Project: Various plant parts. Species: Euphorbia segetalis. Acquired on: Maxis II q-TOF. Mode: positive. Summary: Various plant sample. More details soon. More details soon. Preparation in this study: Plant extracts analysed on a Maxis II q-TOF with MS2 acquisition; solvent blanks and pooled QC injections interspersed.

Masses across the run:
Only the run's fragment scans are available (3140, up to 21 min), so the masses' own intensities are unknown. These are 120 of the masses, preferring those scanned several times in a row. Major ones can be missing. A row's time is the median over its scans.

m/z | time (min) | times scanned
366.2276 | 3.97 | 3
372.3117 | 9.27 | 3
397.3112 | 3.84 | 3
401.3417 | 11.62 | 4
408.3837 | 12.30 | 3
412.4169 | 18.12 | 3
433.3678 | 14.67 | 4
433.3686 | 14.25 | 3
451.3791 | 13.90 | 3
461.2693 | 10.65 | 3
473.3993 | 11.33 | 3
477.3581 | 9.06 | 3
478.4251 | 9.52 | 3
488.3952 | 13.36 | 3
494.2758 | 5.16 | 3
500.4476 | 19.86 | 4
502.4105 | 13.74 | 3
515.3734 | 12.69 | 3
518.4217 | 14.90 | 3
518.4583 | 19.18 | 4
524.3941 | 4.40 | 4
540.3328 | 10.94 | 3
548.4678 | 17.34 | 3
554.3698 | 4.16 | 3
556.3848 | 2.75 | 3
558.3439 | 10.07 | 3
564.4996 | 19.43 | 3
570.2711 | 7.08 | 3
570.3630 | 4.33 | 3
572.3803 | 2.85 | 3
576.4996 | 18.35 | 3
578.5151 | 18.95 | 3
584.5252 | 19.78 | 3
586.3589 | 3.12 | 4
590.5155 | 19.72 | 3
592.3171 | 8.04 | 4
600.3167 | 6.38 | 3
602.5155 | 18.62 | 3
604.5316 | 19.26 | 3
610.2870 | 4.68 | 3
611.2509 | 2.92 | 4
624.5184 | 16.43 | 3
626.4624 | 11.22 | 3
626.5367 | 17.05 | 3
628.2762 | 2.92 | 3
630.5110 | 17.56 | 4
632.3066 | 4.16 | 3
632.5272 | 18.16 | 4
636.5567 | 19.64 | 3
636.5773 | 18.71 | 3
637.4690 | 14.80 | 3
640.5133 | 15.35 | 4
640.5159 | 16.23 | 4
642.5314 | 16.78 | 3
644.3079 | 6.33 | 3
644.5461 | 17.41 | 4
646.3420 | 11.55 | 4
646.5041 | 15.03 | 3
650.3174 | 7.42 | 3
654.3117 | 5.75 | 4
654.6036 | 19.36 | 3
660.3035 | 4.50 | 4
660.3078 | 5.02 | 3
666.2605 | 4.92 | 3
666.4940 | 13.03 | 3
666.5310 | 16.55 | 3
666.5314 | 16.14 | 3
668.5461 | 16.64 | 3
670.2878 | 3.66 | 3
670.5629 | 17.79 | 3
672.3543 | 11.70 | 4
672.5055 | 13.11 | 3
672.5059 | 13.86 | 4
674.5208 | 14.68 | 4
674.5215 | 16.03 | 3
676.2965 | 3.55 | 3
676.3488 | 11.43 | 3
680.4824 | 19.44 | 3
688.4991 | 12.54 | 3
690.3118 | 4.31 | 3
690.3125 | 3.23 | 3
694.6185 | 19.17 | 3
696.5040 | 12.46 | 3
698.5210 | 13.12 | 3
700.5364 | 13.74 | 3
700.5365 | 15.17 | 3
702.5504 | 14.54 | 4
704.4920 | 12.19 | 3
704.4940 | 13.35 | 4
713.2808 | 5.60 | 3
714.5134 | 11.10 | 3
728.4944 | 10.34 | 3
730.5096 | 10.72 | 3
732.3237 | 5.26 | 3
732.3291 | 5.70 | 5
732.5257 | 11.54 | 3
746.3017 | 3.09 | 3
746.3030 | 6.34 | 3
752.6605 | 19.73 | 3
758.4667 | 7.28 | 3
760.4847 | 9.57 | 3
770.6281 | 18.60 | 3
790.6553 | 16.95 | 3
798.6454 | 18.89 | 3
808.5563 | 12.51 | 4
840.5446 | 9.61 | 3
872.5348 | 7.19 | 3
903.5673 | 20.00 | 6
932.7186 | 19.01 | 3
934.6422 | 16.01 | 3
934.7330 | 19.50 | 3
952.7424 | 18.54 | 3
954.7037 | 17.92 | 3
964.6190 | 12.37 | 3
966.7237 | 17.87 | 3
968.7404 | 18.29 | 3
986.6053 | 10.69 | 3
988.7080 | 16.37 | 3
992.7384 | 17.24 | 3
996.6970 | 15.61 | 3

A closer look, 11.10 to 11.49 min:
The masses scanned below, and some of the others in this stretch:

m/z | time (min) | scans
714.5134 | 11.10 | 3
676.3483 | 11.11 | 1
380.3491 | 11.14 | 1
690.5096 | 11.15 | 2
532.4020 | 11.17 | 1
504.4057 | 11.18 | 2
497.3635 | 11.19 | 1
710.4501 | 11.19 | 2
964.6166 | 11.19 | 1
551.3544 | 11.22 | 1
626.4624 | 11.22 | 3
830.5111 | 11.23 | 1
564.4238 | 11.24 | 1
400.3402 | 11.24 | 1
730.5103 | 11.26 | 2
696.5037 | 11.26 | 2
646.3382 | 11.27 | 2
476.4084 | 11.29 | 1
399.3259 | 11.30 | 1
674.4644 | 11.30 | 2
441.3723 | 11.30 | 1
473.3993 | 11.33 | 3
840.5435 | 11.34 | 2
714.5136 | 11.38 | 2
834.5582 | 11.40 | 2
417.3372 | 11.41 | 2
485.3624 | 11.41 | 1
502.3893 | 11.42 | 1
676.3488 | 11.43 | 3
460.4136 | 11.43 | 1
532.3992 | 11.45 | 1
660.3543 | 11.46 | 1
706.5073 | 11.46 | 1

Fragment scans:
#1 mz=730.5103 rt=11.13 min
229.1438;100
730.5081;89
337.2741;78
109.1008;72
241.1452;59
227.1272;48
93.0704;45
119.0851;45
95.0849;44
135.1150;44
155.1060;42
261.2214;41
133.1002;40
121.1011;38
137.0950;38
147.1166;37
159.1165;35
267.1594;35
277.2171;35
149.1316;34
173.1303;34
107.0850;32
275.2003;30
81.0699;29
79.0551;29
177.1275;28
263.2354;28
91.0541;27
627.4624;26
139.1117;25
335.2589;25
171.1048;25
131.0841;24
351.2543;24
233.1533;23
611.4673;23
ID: Best ion formula, uncertain: C39H72NO11+. The call may need more than this one scan.
Annotated peaks:
- 730.5081 C39H72NO11+ (precursor)
- 351.2543 C24H33NO+•
- 337.2741 C21H37O3+
- 335.2589 C21H35O3+
- 275.2003 C18H27O2+
- 267.1594 C15H23O4+
- 263.2354 C18H31O+
- 261.2214 C18H29O+
- 241.1452 C16H19NO+•
- 233.1533 C15H21O2+
- 229.1438 C12H21O4+
- 227.1272 C12H19O4+
- 177.1275 C12H17O+
- 171.1048 C12H13N+•
- 159.1165 C12H15+
- 155.1060 C9H15O2+
- 149.1316 C11H17+
- 147.1166 C11H15+
- 139.1117 C9H15O+
- 137.0950 C9H13O+
- 119.0851 C9H11+
- 109.1008 C8H13+
- 107.0850 C8H11+
- 95.0849 C7H11+
- 93.0704 C7H9+
- 91.0541 C7H7+
- 81.0699 C6H9+

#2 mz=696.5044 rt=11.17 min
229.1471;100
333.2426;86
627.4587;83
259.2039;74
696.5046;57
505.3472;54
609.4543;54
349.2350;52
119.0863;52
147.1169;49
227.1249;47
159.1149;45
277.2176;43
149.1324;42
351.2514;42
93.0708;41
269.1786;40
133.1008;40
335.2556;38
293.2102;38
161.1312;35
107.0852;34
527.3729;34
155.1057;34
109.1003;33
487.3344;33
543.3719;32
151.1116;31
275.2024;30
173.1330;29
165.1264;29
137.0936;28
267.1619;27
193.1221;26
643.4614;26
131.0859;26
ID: By mass alone: 151.1116 C10H15O+, 149.1324 C11H17+, 147.1169 C11H15+, 131.0859 C10H11+, 109.1003 C8H13+, 107.0852 C8H11+.

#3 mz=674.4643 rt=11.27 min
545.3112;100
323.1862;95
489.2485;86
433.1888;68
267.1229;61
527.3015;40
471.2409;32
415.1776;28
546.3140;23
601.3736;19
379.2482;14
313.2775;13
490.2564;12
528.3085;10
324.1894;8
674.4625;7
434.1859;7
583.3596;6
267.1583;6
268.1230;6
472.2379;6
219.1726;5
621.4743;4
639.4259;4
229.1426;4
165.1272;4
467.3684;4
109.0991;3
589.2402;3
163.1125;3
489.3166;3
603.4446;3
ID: The ion is C39H64NO8+.
Annotated peaks:
- 674.4625 C39H64NO8+ (precursor)
- 639.4259 C39H59O7+
- 601.3736 C35H53O8+
- 545.3112 C31H45O8+
- 490.2564 C27H38O8+•
- 489.2485 C27H37O8+
- 379.2482 C22H35O5+
- 323.1862 C21H25NO2+•
- 267.1583 C15H23O4+
- 267.1229 C14H19O5+

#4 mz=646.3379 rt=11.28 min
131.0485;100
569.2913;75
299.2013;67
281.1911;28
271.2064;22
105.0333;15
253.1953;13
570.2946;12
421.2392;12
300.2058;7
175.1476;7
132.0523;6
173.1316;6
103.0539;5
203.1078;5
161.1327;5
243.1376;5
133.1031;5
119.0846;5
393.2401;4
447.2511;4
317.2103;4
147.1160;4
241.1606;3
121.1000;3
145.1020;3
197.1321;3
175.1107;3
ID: Likely formula C38H44O8 ([M+NH4]+, ion C38H48NO8+).
Annotated peaks:
- 447.2511 C29H35O4+
- 421.2392 C30H31NO+•
- 393.2401 C26H33O3+
- 317.2103 C20H29O3+
- 299.2013 C20H27O2+
- 253.1953 C19H25+
- 243.1376 C16H19O2+
- 175.1476 C13H19+
- 173.1316 C13H17+
- 161.1327 C12H17+
- 131.0485 C9H7O+
- 119.0846 C9H11+
- 105.0333 C7H5O+
- 103.0539 C8H7+

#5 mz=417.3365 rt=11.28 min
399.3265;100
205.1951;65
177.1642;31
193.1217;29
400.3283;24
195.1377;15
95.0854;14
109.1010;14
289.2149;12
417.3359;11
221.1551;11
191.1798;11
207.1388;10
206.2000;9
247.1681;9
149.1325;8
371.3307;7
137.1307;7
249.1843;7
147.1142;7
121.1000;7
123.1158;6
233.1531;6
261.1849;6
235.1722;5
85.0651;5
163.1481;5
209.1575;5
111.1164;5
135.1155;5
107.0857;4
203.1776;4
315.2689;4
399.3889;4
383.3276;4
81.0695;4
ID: The ion is C27H45O3+.
Annotated peaks:
- 417.3359 C27H45O3+ (precursor)
- 399.3265 C27H43O2+
- 371.3307 C26H43O+
- 315.2689 C22H35O+
- 289.2149 C19H29O2+
- 261.1849 C17H25O2+
- 249.1843 C16H25O2+
- 247.1681 C16H23O2+
- 233.1531 C15H21O2+
- 205.1951 C15H25+
- 195.1377 C12H19O2+
- 193.1217 C12H17O2+
- 191.1798 C14H23+
- 177.1642 C13H21+
- 163.1481 C12H19+
- 149.1325 C11H17+
- 135.1155 C10H15+
- 123.1158 C9H15+
- 111.1164 C8H15+
- 109.1010 C8H13+
- 107.0857 C8H11+
- 95.0854 C7H11+
- 85.0651 C5H9O+

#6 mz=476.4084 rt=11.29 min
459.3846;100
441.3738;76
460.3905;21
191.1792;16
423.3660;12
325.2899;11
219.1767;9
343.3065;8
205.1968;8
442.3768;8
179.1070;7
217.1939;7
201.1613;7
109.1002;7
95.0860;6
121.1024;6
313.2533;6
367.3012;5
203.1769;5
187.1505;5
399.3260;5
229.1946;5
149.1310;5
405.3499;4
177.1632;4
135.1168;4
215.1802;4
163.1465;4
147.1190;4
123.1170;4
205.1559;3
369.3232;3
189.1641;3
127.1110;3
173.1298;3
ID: The ion is C30H54NO3+. This scan alone may not settle the call.

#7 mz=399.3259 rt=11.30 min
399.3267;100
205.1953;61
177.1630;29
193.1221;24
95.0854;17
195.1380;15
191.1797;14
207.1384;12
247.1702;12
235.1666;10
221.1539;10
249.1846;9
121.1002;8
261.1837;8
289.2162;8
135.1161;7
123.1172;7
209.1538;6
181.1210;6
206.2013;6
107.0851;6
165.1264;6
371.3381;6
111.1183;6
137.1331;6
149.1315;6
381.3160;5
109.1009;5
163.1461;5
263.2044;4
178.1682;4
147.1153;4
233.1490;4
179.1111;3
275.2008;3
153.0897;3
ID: The ion is C27H43O2+.
Annotated peaks:
- 399.3267 C27H43O2+ (precursor)
- 381.3160 C27H41O+
- 289.2162 C19H29O2+
- 275.2008 C18H27O2+
- 261.1837 C17H25O2+
- 249.1846 C16H25O2+
- 221.1539 C14H21O2+
- 209.1538 C13H21O2+
- 207.1384 C13H19O2+
- 205.1953 C15H25+
- 195.1380 C12H19O2+
- 193.1221 C12H17O2+
- 191.1797 C14H23+
- 181.1210 C11H17O2+
- 177.1630 C13H21+
- 165.1264 C11H17O+
- 153.0897 C9H13O2+
- 149.1315 C11H17+
- 137.1331 C10H17+
- 135.1161 C10H15+
- 123.1172 C9H15+
- 109.1009 C8H13+
- 107.0851 C8H11+
- 95.0854 C7H11+

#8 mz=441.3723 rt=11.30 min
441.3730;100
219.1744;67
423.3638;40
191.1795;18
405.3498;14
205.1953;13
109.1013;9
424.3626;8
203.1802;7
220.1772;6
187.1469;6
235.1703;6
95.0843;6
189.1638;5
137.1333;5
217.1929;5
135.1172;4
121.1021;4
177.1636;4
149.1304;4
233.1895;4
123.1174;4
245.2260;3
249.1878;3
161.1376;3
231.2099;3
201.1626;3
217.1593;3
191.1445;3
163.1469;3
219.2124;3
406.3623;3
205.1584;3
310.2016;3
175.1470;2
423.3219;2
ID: The ion is C30H49O2+.
Annotated peaks:
- 441.3730 C30H49O2+ (precursor)
- 405.3498 C30H45+
- 245.2260 C18H29+
- 233.1895 C16H25O+
- 231.2099 C17H27+
- 219.1744 C15H23O+
- 205.1953 C15H25+
- 201.1626 C15H21+
- 191.1795 C14H23+
- 189.1638 C14H21+
- 187.1469 C14H19+
- 177.1636 C13H21+
- 135.1172 C10H15+
- 123.1174 C9H15+
- 109.1013 C8H13+
- 95.0843 C7H11+

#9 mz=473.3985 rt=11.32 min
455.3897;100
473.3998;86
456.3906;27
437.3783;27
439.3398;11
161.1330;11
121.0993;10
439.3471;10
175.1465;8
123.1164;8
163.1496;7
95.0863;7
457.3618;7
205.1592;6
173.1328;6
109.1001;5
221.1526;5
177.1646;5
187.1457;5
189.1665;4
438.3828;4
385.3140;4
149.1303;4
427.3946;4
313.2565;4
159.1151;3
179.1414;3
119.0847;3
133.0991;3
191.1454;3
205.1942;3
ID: Best ion formula, uncertain: C31H53O3+. Another ion of the same compound would help confirm this.

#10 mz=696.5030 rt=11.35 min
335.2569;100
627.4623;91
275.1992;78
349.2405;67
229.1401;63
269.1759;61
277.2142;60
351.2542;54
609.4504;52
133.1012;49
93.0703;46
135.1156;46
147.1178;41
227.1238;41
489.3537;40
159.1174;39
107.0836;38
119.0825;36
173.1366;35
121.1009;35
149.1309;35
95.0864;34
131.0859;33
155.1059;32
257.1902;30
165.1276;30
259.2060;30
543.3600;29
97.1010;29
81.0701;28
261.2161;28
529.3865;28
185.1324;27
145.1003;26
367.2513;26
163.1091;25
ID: Best ion formula, uncertain: C39H70NO9+.
Annotated peaks:
- 367.2513 C24H33NO2+•
- 351.2542 C24H33NO+•
- 349.2405 C24H31NO+•
- 335.2569 C21H35O3+
- 277.2142 C18H29O2+
- 275.1992 C18H27O2+
- 269.1759 C18H23NO+•
- 259.2060 C18H27O+
- 257.1902 C18H25O+
- 185.1324 C14H17+
- 165.1276 C11H17O+
- 159.1174 C12H15+
- 155.1059 C9H15O2+
- 145.1003 C11H13+
- 135.1156 C10H15+
- 131.0859 C10H11+
- 97.1010 C7H13+
- 93.0703 C7H9+
- 81.0701 C6H9+

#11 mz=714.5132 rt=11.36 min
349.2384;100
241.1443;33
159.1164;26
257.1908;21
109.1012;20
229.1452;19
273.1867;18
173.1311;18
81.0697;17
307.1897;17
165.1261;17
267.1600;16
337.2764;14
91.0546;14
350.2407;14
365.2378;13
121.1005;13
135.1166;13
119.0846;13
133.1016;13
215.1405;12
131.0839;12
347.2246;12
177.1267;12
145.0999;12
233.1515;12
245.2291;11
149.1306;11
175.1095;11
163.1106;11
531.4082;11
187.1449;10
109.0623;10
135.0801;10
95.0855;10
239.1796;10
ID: By mass alone: 159.1164 C12H15+, 135.1166 C10H15+, 135.0801 C9H11O+, 119.0846 C9H11+, 109.1012 C8H13+, 95.0855 C7H11+, 91.0546 C7H7+, 81.0697 C6H9+.

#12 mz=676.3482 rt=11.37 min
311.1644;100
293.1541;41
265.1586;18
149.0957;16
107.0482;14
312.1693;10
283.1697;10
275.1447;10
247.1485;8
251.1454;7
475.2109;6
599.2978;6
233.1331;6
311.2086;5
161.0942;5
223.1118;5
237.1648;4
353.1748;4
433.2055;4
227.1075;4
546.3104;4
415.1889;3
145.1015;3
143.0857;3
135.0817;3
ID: Likely formula C39H46O9 ([M+NH4]+, ion C39H50NO9+). Class: Prenol lipids.
Annotated peaks:
- 599.2978 C37H43O7+
- 475.2109 C29H31O6+
- 353.1748 C22H25O4+
- 311.1644 C20H23O3+
- 293.1541 C20H21O2+
- 283.1697 C19H23O2+
- 265.1586 C19H21O+
- 247.1485 C19H19+
- 223.1118 C16H15O+
- 149.0957 C10H13O+
- 107.0482 C7H7O+

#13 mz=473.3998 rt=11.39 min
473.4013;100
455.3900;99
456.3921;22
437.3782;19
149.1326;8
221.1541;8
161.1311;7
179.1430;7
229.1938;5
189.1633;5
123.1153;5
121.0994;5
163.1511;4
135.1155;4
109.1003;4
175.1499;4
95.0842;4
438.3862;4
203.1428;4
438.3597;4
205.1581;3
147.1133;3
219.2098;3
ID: Mass differences fit 2 H2O to 437.3782. By mass alone: 149.1326 C11H17+.

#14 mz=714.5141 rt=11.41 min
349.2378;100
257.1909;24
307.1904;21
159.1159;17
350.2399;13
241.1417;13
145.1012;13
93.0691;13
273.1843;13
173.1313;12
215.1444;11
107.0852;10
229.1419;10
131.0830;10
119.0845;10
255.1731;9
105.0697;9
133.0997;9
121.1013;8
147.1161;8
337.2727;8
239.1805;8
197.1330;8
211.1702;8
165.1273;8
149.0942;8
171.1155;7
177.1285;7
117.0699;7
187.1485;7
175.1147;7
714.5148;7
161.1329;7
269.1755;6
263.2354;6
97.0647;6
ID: By mass alone: 173.1313 C13H17+, 165.1273 C11H17O+, 159.1159 C12H15+, 147.1161 C11H15+, 145.1012 C11H13+, 119.0845 C9H11+, 117.0699 C9H9+, 107.0852 C8H11+, 105.0697 C8H9+, 97.0647 C6H9O+, 93.0691 C7H9+.

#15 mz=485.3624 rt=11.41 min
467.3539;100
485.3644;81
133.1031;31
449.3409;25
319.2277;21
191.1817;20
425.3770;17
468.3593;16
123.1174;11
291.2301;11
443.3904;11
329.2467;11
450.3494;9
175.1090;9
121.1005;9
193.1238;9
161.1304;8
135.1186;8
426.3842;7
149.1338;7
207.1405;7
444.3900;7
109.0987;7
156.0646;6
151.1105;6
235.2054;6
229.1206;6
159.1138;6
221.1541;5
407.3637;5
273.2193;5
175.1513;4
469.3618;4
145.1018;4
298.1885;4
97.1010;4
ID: Mass differences fit 2 H2O to 449.3409.

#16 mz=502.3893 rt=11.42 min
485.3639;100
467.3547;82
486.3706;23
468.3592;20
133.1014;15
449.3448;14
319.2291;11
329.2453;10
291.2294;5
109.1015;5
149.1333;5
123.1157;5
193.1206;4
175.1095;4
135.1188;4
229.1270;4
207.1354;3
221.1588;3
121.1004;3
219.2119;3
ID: By mass alone: 109.1015 C8H13+.

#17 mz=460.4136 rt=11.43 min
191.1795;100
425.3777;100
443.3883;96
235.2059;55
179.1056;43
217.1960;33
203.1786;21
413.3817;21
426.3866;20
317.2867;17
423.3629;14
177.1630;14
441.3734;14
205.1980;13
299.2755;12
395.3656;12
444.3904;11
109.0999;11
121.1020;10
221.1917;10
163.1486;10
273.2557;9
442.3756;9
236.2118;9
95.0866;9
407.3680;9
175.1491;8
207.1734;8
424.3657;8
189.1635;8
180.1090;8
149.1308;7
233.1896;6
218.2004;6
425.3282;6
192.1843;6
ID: Likely formula C30H50O2 ([M+NH4]+, ion C30H54NO2+).
Annotated peaks:
- 443.3883 C30H51O2+
- 426.3866 C30H50O+•
- 425.3777 C30H49O+
- 407.3680 C30H47+
- 395.3656 C29H47+
- 273.2557 C20H33+
- 235.2059 C16H27O+
- 233.1896 C16H25O+
- 207.1734 C14H23O+
- 203.1786 C15H23+
- 191.1795 C14H23+
- 189.1635 C14H21+
- 179.1056 C11H15O2+
- 177.1630 C13H21+
- 163.1486 C12H19+

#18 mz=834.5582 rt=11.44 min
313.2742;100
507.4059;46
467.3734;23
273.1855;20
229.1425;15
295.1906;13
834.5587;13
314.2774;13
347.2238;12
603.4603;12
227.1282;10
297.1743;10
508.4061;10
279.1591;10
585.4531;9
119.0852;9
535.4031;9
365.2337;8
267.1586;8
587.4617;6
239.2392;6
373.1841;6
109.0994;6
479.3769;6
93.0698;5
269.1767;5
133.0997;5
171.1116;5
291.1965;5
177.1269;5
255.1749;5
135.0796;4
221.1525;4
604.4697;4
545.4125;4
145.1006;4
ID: By mass alone: 119.0852 C9H11+, 93.0698 C7H9+.

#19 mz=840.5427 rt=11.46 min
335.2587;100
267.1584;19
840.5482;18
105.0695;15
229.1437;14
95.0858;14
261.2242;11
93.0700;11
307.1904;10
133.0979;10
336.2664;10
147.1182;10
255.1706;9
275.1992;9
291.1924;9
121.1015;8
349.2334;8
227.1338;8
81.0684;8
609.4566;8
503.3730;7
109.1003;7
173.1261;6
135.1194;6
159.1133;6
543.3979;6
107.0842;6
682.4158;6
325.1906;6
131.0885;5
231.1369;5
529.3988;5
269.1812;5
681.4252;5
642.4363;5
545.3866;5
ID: By mass alone: 109.1003 C8H13+, 105.0695 C8H9+, 95.0858 C7H11+, 93.0700 C7H9+.

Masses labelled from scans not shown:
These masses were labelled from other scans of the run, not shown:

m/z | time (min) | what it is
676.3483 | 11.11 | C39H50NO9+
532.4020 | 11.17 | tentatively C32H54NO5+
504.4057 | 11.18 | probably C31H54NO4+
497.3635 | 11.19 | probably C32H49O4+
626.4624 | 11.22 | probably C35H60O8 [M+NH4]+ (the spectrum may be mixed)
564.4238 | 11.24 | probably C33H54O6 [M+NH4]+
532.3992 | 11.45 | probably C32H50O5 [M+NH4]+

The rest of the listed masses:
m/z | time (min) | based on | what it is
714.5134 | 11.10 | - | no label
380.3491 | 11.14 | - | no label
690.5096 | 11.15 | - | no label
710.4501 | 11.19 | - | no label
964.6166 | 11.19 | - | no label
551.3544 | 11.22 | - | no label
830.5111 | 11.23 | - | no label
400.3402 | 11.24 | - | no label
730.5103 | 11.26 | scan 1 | tentatively C39H72NO11+
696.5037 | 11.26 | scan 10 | tentatively C39H70NO9+
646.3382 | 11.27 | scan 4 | probably C38H44O8 [M+NH4]+
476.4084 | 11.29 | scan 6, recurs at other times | probably C30H54NO3+ (perhaps background, or a peak's tail)
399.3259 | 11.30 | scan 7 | C27H43O2+
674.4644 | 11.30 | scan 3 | C39H64NO8+
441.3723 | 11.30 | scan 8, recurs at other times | C30H49O2+ (perhaps background, or a peak's tail)
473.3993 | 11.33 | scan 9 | tentatively C31H53O3+
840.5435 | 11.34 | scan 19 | no label
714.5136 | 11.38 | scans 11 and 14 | no label
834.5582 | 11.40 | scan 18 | no label
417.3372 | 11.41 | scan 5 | C27H45O3+
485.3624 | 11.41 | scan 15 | no label
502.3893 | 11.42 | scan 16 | no label
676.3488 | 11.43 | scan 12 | probably C39H46O9 [M+NH4]+
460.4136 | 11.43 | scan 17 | probably C30H50O2 [M+NH4]+
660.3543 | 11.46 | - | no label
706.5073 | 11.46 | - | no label